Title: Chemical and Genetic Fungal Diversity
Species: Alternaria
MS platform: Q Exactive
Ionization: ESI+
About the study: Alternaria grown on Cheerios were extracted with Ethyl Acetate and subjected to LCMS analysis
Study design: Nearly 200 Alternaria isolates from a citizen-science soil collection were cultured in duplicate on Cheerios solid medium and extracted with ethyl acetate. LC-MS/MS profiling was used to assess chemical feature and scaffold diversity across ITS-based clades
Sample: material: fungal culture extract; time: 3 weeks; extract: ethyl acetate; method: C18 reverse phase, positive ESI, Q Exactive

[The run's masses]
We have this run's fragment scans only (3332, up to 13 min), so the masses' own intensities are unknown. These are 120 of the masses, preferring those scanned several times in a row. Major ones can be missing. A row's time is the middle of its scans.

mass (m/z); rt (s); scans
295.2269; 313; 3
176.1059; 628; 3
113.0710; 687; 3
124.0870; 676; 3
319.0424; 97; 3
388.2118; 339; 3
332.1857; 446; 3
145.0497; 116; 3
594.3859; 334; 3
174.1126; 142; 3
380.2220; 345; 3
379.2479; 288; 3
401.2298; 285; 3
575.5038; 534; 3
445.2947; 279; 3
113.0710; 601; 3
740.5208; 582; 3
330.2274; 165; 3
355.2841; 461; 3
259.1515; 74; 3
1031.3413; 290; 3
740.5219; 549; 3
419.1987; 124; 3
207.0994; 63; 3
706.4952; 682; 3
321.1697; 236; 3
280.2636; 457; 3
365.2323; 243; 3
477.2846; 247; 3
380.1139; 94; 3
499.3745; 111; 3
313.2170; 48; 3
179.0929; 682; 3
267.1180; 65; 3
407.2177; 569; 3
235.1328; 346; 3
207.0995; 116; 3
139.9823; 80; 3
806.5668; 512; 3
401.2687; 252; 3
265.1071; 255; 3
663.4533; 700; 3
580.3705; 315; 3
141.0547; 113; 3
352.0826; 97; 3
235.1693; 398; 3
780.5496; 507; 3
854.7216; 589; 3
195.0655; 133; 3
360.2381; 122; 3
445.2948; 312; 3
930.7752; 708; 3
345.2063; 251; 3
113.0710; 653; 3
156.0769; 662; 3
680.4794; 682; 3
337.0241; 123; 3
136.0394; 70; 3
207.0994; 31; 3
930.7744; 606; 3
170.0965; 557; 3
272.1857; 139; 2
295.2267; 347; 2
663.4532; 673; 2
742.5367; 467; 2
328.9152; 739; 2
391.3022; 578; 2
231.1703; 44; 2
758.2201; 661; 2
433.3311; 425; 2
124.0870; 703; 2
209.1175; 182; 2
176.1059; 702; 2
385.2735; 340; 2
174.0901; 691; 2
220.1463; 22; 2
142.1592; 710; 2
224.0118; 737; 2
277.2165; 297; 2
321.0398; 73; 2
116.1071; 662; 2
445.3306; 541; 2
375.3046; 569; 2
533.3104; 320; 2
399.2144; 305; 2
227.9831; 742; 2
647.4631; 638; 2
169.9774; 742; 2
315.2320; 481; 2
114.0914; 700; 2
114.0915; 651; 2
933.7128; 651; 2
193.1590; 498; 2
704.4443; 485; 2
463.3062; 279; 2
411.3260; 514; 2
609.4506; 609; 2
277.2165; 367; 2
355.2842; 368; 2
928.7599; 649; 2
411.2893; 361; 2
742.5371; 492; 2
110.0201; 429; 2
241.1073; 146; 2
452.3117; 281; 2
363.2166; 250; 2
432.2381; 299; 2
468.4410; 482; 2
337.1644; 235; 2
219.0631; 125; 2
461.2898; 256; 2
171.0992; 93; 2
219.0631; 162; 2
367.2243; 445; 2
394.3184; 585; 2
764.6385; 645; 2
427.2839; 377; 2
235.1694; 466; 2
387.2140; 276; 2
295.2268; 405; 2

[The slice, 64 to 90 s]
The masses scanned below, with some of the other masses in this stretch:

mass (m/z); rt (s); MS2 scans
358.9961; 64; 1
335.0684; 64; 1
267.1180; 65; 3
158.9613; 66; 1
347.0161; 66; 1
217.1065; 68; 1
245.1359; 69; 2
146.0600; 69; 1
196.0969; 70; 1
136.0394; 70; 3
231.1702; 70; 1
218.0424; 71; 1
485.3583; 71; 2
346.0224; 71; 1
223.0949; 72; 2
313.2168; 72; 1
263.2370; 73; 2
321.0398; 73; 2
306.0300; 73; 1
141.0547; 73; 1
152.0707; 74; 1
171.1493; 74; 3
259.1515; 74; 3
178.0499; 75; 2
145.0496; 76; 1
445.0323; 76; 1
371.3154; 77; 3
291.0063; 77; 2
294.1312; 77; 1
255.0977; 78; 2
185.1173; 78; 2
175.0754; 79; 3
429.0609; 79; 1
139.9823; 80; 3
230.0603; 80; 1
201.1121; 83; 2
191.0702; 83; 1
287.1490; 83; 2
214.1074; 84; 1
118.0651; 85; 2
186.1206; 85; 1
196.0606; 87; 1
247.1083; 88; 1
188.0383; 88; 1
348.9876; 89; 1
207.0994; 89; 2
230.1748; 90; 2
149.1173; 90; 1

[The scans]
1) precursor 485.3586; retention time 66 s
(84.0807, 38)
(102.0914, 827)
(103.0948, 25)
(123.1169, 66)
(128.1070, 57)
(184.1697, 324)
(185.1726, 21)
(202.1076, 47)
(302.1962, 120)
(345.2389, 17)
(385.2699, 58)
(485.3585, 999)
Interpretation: Ion C26H49N2O6+, likely [M+H]+ of C26H48N2O6; structure open. Confidence 0.99. Class: Piperidines.
Ranked candidates for C26H48N2O6 [M+H]+:
CC1(C)CC(OC(=O)CCC(=O)OC2CC(C)(C)N(CCO)C(C)(C)C2)CC(C)(C)N1CCO: 0.49
CCON1C(C)(C)CC(OC(=O)CCC(=O)OC2CC(C)(C)N(OCC)C(C)(C)C2)CC1(C)C: 0.05
not listed: 0.46
Peaks:
84.0807 = C5H10N+
102.0914 = C5H12NO+
123.1169 = C9H15+
128.1070 = C7H14NO+
184.1697 = C11H22NO+
202.1076 = C9H16NO4+
302.1962 = C15H28NO5+ (loss of C11H21NO)
385.2699 = C20H37N2O5+ (loss of C6H12O)
485.3585 = precursor

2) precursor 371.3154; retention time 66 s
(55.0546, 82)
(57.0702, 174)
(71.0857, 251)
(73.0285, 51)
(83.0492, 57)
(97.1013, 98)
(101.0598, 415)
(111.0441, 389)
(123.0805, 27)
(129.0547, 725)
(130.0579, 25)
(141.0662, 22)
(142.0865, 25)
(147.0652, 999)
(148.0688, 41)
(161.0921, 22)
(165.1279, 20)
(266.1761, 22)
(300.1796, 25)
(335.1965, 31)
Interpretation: [M+H]+, C22H42O4, CCCCC(CC)COC(=O)CCCCC(=O)OCC(CC)CCCC, Di(2-ethylhexyl) adipate [level 2]. Compound class: Lipids and lipid-like molecules / Fatty Acyls.
Peaks:
55.0546 = C4H7+
57.0702 = C4H9+ (*CCCC)
71.0857 = C5H11+
101.0598 = C5H9O2+
111.0441 = C6H7O2+
129.0547 = C6H9O3+
147.0652 = C6H11O4+

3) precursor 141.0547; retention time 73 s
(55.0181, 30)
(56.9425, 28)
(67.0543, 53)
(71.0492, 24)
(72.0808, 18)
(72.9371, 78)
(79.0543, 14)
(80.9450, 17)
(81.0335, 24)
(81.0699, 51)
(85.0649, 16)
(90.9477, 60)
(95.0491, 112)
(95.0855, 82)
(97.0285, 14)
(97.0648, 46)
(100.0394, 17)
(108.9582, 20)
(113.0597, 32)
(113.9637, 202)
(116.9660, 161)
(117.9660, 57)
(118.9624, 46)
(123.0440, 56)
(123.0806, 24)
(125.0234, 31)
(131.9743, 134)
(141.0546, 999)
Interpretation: Ion formula probably C7H9O3+.

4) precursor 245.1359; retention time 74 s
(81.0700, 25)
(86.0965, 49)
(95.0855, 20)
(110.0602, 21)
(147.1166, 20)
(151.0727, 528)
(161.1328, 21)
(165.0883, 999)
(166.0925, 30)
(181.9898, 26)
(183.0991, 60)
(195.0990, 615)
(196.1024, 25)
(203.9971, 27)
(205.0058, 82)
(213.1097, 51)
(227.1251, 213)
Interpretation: Ion formula probably C8H17N6O3+. Confidence 0.70.
Peaks:
86.0965 = C5H12N+ (loss of C3H5N5O3)
165.0883 = C6H9N6+
183.0991 = C6H11N6O+ (loss of C2H6O2)
195.0990 = C7H11N6O+
213.1097 = C7H13N6O2+ (loss of CH4O)
227.1251 = C8H15N6O2+ (loss of H2O)

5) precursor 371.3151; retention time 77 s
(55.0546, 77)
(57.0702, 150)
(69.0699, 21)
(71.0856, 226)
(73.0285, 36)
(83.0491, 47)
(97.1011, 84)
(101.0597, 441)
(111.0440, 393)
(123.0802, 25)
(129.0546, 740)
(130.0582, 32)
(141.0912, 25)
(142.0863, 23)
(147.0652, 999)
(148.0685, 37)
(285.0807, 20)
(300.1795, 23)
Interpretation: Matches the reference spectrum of Di(2-ethylhexyl) adipate. Formula C22H42O4, ion [M+H]+, structure CCCCC(CC)COC(=O)CCCCC(=O)OCC(CC)CCCC.
Peaks:
55.0546 = C4H7+
57.0702 = C4H9+ (*CCCC)
69.0699 = C5H9+
71.0856 = C5H11+
101.0597 = C5H9O2+
111.0440 = C6H7O2+
129.0546 = C6H9O3+
147.0652 = C6H11O4+

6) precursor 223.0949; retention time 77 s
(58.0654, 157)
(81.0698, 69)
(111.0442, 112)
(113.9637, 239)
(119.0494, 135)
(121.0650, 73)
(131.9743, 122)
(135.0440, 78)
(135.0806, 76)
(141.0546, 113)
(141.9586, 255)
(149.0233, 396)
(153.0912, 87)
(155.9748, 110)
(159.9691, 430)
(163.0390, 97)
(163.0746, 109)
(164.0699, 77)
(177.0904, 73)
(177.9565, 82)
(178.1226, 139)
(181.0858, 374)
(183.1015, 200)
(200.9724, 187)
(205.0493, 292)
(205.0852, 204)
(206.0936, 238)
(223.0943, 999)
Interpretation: Precursor loses H2O to 205.0852, CH2O2 to 177.0904, C2H4O2 to 163.0746. Low-mass fragments fit 153.0912 C9H13O2+, 141.0546 C7H9O3+, 135.0806 C9H11O+, 121.0650 C8H9O+, 111.0442 C6H7O2+, 81.0698 C6H9+, 58.0654 C3H8N+.

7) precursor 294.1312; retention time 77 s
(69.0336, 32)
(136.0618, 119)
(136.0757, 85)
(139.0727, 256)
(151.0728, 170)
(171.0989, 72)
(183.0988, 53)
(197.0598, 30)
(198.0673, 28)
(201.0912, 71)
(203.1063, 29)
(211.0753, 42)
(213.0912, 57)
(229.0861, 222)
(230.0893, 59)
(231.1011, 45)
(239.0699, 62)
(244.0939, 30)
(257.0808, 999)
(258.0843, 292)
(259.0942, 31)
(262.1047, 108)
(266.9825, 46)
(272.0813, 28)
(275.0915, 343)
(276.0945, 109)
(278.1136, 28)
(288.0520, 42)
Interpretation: Precursor loses CH4O to 262.1047. Low-mass fragments fit 136.0757 C8H10NO+, 136.0618 C5H6N5+.

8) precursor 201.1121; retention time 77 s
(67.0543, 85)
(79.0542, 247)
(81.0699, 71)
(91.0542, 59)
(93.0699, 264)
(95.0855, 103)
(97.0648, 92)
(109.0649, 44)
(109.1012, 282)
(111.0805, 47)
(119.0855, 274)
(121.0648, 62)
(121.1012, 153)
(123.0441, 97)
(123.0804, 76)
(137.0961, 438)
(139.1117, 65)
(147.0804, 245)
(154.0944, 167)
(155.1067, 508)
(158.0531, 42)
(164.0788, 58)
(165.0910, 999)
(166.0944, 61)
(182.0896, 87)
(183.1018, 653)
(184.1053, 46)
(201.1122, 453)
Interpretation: The ion is C10H17O4+. Confidence 1.00.
Peaks:
67.0543 = C5H7+ (loss of C5H10O4)
79.0542 = C6H7+ (loss of C4H10O4)
81.0699 = C6H9+ (loss of C4H8O4)
91.0542 = C7H7+
93.0699 = C7H9+ (loss of C3H8O4)
95.0855 = C7H11+ (loss of C3H6O4)
97.0648 = C6H9O+ (loss of C4H8O3)
109.0649 = C7H9O+ (loss of C3H8O3)
109.1012 = C8H13+ (loss of C2H4O4)
111.0805 = C7H11O+ (loss of C3H6O3)
119.0855 = C9H11+
121.0648 = C8H9O+
123.0441 = C7H7O2+
123.0804 = C8H11O+ (loss of C2H6O3)
137.0961 = C9H13O+ (loss of CH2O2 + H2O)
139.1117 = C9H15O+ (loss of CH2O3)
147.0804 = C10H11O+ (loss of 3 H2O)
155.1067 = C9H15O2+ (loss of CH2O2)
165.0910 = C10H13O2+ (loss of 2 H2O)
183.1018 = C10H15O3+ (loss of H2O)
201.1122 = precursor

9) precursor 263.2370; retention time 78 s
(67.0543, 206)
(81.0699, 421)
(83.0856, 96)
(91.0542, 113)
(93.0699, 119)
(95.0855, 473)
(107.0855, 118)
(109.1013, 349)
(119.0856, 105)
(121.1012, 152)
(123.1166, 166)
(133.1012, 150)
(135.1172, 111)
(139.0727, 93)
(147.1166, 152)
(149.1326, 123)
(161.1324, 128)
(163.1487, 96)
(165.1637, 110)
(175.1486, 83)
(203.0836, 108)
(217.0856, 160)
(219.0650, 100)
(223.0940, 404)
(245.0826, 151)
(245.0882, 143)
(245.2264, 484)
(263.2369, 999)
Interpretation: Precursor loses H2O to 245.2264. Low-mass fragments fit 165.1637 C12H21+, 163.1487 C12H19+, 161.1324 C12H17+, 149.1326 C11H17+, 147.1166 C11H15+, 135.1172 C10H15+, 133.1012 C10H13+, 123.1166 C9H15+, 119.0856 C9H11+, 109.1013 C8H13+, 107.0855 C8H11+, 95.0855 C7H11+, 93.0699 C7H9+, 91.0542 C7H7+, 83.0856 C6H11+, 81.0699 C6H9+, 67.0543 C5H7+. Often a marker: 91.0542 (benzyl or tropylium); isomers are possible.

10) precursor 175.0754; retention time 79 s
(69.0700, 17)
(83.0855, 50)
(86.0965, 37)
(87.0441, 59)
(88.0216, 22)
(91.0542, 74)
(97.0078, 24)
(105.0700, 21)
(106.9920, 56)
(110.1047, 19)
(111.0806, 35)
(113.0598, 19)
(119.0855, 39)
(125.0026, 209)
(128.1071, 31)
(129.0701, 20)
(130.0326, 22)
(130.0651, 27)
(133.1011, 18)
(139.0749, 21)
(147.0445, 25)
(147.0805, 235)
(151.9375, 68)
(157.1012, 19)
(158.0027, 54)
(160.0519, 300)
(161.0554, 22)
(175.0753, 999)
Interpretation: Precursor loses CO to 147.0805. Low-mass fragments fit 130.0651 C9H8N+, 129.0701 C10H9+, 128.1071 C7H14NO+, 119.0855 C9H11+, 111.0806 C7H11O+, 105.0700 C8H9+, 91.0542 C7H7+, 86.0965 C5H12N+, 69.0700 C5H9+. Often a marker: 91.0542 (benzyl or tropylium); isomers are possible.

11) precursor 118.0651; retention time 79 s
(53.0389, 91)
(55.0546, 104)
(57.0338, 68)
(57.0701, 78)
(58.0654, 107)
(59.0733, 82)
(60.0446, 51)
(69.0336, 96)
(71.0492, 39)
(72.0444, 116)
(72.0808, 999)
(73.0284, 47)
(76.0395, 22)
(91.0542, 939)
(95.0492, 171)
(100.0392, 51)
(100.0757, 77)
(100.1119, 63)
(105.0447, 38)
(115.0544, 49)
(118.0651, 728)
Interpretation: Ion formula probably C8H8N+.

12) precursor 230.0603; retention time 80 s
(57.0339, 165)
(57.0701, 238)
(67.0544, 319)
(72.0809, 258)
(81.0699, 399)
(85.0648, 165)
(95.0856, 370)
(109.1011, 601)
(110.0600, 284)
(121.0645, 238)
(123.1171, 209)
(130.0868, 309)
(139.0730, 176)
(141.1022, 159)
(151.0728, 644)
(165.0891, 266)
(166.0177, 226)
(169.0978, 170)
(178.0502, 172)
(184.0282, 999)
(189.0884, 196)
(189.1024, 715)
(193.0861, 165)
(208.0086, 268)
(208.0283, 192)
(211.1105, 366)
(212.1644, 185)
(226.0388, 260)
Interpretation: Low-mass fragments fit 130.0868 C6H12NO2+, 110.0600 C6H8NO+, 95.0856 C7H11+, 85.0648 C5H9O+, 81.0699 C6H9+, 72.0809 C4H10N+, 67.0544 C5H7+, 57.0701 C4H9+, 57.0339 C3H5O+.

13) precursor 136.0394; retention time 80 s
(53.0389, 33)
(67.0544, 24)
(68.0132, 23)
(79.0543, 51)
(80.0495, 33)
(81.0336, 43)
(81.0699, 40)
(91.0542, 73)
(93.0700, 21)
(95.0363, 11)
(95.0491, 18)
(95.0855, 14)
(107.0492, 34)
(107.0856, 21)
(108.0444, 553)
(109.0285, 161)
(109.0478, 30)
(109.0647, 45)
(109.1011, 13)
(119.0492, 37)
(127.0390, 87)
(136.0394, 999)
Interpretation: The ion is C7H6NO2+. Confidence 0.98.
Peaks:
53.0389 = C4H5+ (loss of C3HNO2)
68.0132 = C3H2NO+ (loss of C4H4O)
80.0495 = C5H6N+ (loss of C2O2)
81.0336 = C5H5O+ (loss of C2HNO)
108.0444 = C6H6NO+ (loss of CO)
109.0285 = C6H5O2+ (loss of HCN)
136.0394 = precursor

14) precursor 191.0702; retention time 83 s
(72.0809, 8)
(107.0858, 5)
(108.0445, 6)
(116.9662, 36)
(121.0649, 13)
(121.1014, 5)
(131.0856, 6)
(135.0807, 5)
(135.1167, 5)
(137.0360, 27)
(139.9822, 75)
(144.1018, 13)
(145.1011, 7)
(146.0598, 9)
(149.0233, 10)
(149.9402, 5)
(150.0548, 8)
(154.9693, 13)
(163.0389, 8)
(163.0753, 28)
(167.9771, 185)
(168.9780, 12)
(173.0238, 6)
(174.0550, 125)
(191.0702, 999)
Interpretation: Ion formula probably C11H11O3+. A better scan would help confirm this.

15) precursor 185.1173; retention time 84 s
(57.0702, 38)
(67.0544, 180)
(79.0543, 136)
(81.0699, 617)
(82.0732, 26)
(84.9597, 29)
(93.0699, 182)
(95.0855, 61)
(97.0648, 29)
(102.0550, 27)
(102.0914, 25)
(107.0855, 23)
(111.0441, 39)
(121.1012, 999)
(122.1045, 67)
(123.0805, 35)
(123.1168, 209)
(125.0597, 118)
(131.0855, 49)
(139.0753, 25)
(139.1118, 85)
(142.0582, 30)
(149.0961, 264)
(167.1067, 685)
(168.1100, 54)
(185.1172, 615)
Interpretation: Ion C10H17O3+, likely [M+H]+ of C10H16O3; structure open. Confidence 0.94.
Peaks:
67.0544 = C5H7+ (loss of C5H10O3)
79.0543 = C6H7+ (loss of C4H10O3)
81.0699 = C6H9+ (loss of C4H8O3)
93.0699 = C7H9+ (loss of C3H8O3)
95.0855 = C7H11+ (loss of C3H6O3)
123.1168 = C9H15+ (loss of CH2O3)
125.0597 = C7H9O2+ (loss of C3H8O)
131.0855 = C10H11+ (loss of 3 H2O)
139.1118 = C9H15O+ (loss of CH2O2)
149.0961 = C10H13O+ (loss of 2 H2O)
167.1067 = C10H15O2+ (loss of H2O)
185.1172 = precursor

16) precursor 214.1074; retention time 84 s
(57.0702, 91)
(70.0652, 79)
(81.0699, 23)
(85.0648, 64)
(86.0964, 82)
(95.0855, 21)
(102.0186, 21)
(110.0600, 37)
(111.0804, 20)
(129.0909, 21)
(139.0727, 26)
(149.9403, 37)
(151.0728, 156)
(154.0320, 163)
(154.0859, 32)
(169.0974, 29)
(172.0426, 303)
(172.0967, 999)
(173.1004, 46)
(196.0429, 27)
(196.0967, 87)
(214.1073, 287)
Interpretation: The ion is C10H16NO4+. Confidence 1.00.
Peaks:
57.0702 = C4H9+ (loss of C6H7NO4)
70.0652 = C4H8N+ (loss of C6H8O4)
85.0648 = C5H9O+ (loss of C5H7NO3)
86.0964 = C5H12N+ (loss of C5H4O4)
172.0967 = C8H14NO3+ (loss of C2H2O)
196.0967 = C10H14NO3+ (loss of H2O)
214.1073 = precursor

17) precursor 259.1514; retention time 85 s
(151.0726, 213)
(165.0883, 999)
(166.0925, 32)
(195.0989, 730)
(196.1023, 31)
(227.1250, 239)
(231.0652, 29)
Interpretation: Ion C9H19N6O3+, likely [M+H]+ of C9H18N6O3; structure open. Confidence 0.97. Class: Triazines.
Ranked candidates for C9H18N6O3 [M+H]+:
COCNc1nc(NCOC)nc(NCOC)n1: 0.45
COCNc1nc(N)nc(N(COC)COC)n1: 0.24
not listed: 0.31
Peaks:
165.0883 = C6H9N6+
195.0989 = C7H11N6O+
227.1250 = C8H15N6O2+ (loss of CH4O)

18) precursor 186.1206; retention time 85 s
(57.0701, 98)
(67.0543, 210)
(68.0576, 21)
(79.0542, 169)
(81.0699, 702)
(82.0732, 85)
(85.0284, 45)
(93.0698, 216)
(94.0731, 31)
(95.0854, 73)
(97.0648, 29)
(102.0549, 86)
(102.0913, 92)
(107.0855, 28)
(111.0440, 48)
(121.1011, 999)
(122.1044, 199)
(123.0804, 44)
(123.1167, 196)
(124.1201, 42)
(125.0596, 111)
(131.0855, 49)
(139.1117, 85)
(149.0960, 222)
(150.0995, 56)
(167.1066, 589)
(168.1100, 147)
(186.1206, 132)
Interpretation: Ion C10H17O3+, likely [M+H]+ of C10H16O3; structure open. What was isolated is the M+1 isotope of that ion. Confidence 0.88.

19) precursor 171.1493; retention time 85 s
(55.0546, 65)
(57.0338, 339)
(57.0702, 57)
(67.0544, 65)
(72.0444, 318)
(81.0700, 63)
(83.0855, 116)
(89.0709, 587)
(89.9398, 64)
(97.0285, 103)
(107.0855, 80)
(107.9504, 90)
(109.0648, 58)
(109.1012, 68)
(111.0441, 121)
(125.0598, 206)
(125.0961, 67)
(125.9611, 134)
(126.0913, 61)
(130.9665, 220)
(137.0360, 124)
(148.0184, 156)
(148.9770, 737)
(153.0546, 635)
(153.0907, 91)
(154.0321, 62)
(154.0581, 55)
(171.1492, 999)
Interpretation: The ion is C9H19N2O+. A better scan would help confirm this.

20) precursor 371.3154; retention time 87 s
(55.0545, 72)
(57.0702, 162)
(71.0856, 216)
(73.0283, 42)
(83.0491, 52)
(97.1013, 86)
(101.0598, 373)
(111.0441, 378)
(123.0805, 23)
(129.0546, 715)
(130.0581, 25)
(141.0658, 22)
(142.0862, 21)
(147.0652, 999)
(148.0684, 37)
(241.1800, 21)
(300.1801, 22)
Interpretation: Putatively Di(2-ethylhexyl) adipate (C22H42O4, [M+H]+): CCCCC(CC)COC(=O)CCCCC(=O)OCC(CC)CCCC. Compound class: Lipids and lipid-like molecules > Fatty Acyls.
Peaks:
55.0545 = C4H7+
57.0702 = C4H9+ (*CCCC)
71.0856 = C5H11+
101.0598 = C5H9O2+
111.0441 = C6H7O2+
129.0546 = C6H9O3+
147.0652 = C6H11O4+
241.1800 = C14H25O3+ (*C(=O)CCCCC(=O)OCC(CC)CCCC)

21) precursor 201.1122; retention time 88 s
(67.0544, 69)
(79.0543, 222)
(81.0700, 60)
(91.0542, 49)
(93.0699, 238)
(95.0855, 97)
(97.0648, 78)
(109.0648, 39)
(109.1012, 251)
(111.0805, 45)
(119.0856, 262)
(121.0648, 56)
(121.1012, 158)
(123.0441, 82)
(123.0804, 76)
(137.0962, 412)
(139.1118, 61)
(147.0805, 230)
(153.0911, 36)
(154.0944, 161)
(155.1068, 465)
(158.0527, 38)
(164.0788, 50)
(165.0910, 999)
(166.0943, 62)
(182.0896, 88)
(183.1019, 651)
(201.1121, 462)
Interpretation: The ion is C10H17O4+. Confidence 1.00.
Peaks:
67.0544 = C5H7+ (loss of C5H10O4)
79.0543 = C6H7+ (loss of C4H10O4)
81.0700 = C6H9+ (loss of C4H8O4)
91.0542 = C7H7+
93.0699 = C7H9+ (loss of C3H8O4)
95.0855 = C7H11+ (loss of C3H6O4)
97.0648 = C6H9O+ (loss of C4H8O3)
109.1012 = C8H13+ (loss of C2H4O4)
111.0805 = C7H11O+ (loss of C3H6O3)
119.0856 = C9H11+
121.0648 = C8H9O+
123.0441 = C7H7O2+
123.0804 = C8H11O+ (loss of C2H6O3)
137.0962 = C9H13O+ (loss of CH2O2 + H2O)
139.1118 = C9H15O+ (loss of CH2O3)
147.0805 = C10H11O+ (loss of 3 H2O)
155.1068 = C9H15O2+ (loss of CH2O2)
165.0910 = C10H13O2+ (loss of 2 H2O)
183.1019 = C10H15O3+ (loss of H2O)
201.1121 = precursor

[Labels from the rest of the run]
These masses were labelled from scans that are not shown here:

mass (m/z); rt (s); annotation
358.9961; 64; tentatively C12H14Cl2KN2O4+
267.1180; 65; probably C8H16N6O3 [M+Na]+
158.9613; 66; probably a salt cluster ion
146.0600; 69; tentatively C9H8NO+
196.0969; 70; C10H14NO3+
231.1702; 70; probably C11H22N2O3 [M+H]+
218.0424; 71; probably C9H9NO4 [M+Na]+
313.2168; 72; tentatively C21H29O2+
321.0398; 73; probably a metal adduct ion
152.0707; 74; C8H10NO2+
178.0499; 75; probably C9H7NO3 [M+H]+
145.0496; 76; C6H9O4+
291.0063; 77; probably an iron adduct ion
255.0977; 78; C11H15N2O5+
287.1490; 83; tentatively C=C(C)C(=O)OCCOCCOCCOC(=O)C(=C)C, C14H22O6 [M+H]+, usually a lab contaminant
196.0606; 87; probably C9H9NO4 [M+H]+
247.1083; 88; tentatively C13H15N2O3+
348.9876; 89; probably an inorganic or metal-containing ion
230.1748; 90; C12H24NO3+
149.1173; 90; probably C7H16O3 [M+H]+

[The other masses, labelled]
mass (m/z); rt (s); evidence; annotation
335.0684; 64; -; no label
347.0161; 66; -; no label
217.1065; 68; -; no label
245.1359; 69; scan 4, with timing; probably [M+H]+ of the molecule that gives 267.1180 (C8H16N6O3)
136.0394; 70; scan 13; C7H6NO2+
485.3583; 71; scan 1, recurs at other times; probably C26H48N2O6 [M+H]+ (perhaps background, or a peak's tail)
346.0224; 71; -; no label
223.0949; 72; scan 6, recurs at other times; no label (perhaps background, or a peak's tail)
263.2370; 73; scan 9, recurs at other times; no label (perhaps background, or a peak's tail)
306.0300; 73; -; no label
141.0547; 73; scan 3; tentatively C7H9O3+
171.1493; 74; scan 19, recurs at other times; probably C9H19N2O+ (perhaps background, or a peak's tail)
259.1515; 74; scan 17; probably C9H18N6O3 [M+H]+
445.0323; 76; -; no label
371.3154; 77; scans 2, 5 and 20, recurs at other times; putatively Di(2-ethylhexyl) adipate, C22H42O4 [M+H]+, usually a lab contaminant (perhaps background, or a peak's tail)
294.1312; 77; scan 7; no label
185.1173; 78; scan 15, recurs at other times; probably C10H16O3 [M+H]+ (perhaps background, or a peak's tail)
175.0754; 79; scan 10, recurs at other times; no label (perhaps background, or a peak's tail)
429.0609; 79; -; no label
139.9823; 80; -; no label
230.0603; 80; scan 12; no label
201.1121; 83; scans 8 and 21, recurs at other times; C10H17O4+ (perhaps background, or a peak's tail)
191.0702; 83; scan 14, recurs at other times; tentatively C11H11O3+ (perhaps background, or a peak's tail)
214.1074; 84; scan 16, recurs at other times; C10H16NO4+ (perhaps background, or a peak's tail)
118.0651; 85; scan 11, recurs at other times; tentatively C8H8N+ (perhaps background, or a peak's tail)
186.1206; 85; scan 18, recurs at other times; perhaps an isotope peak of C10H17O3+ (perhaps background, or a peak's tail)
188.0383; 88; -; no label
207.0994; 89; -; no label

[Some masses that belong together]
- At 65 s, 2 masses probably come from one molecule, C8H16N6O3: 267.1180 [M+Na]+ and 245.1359 [M+H]+.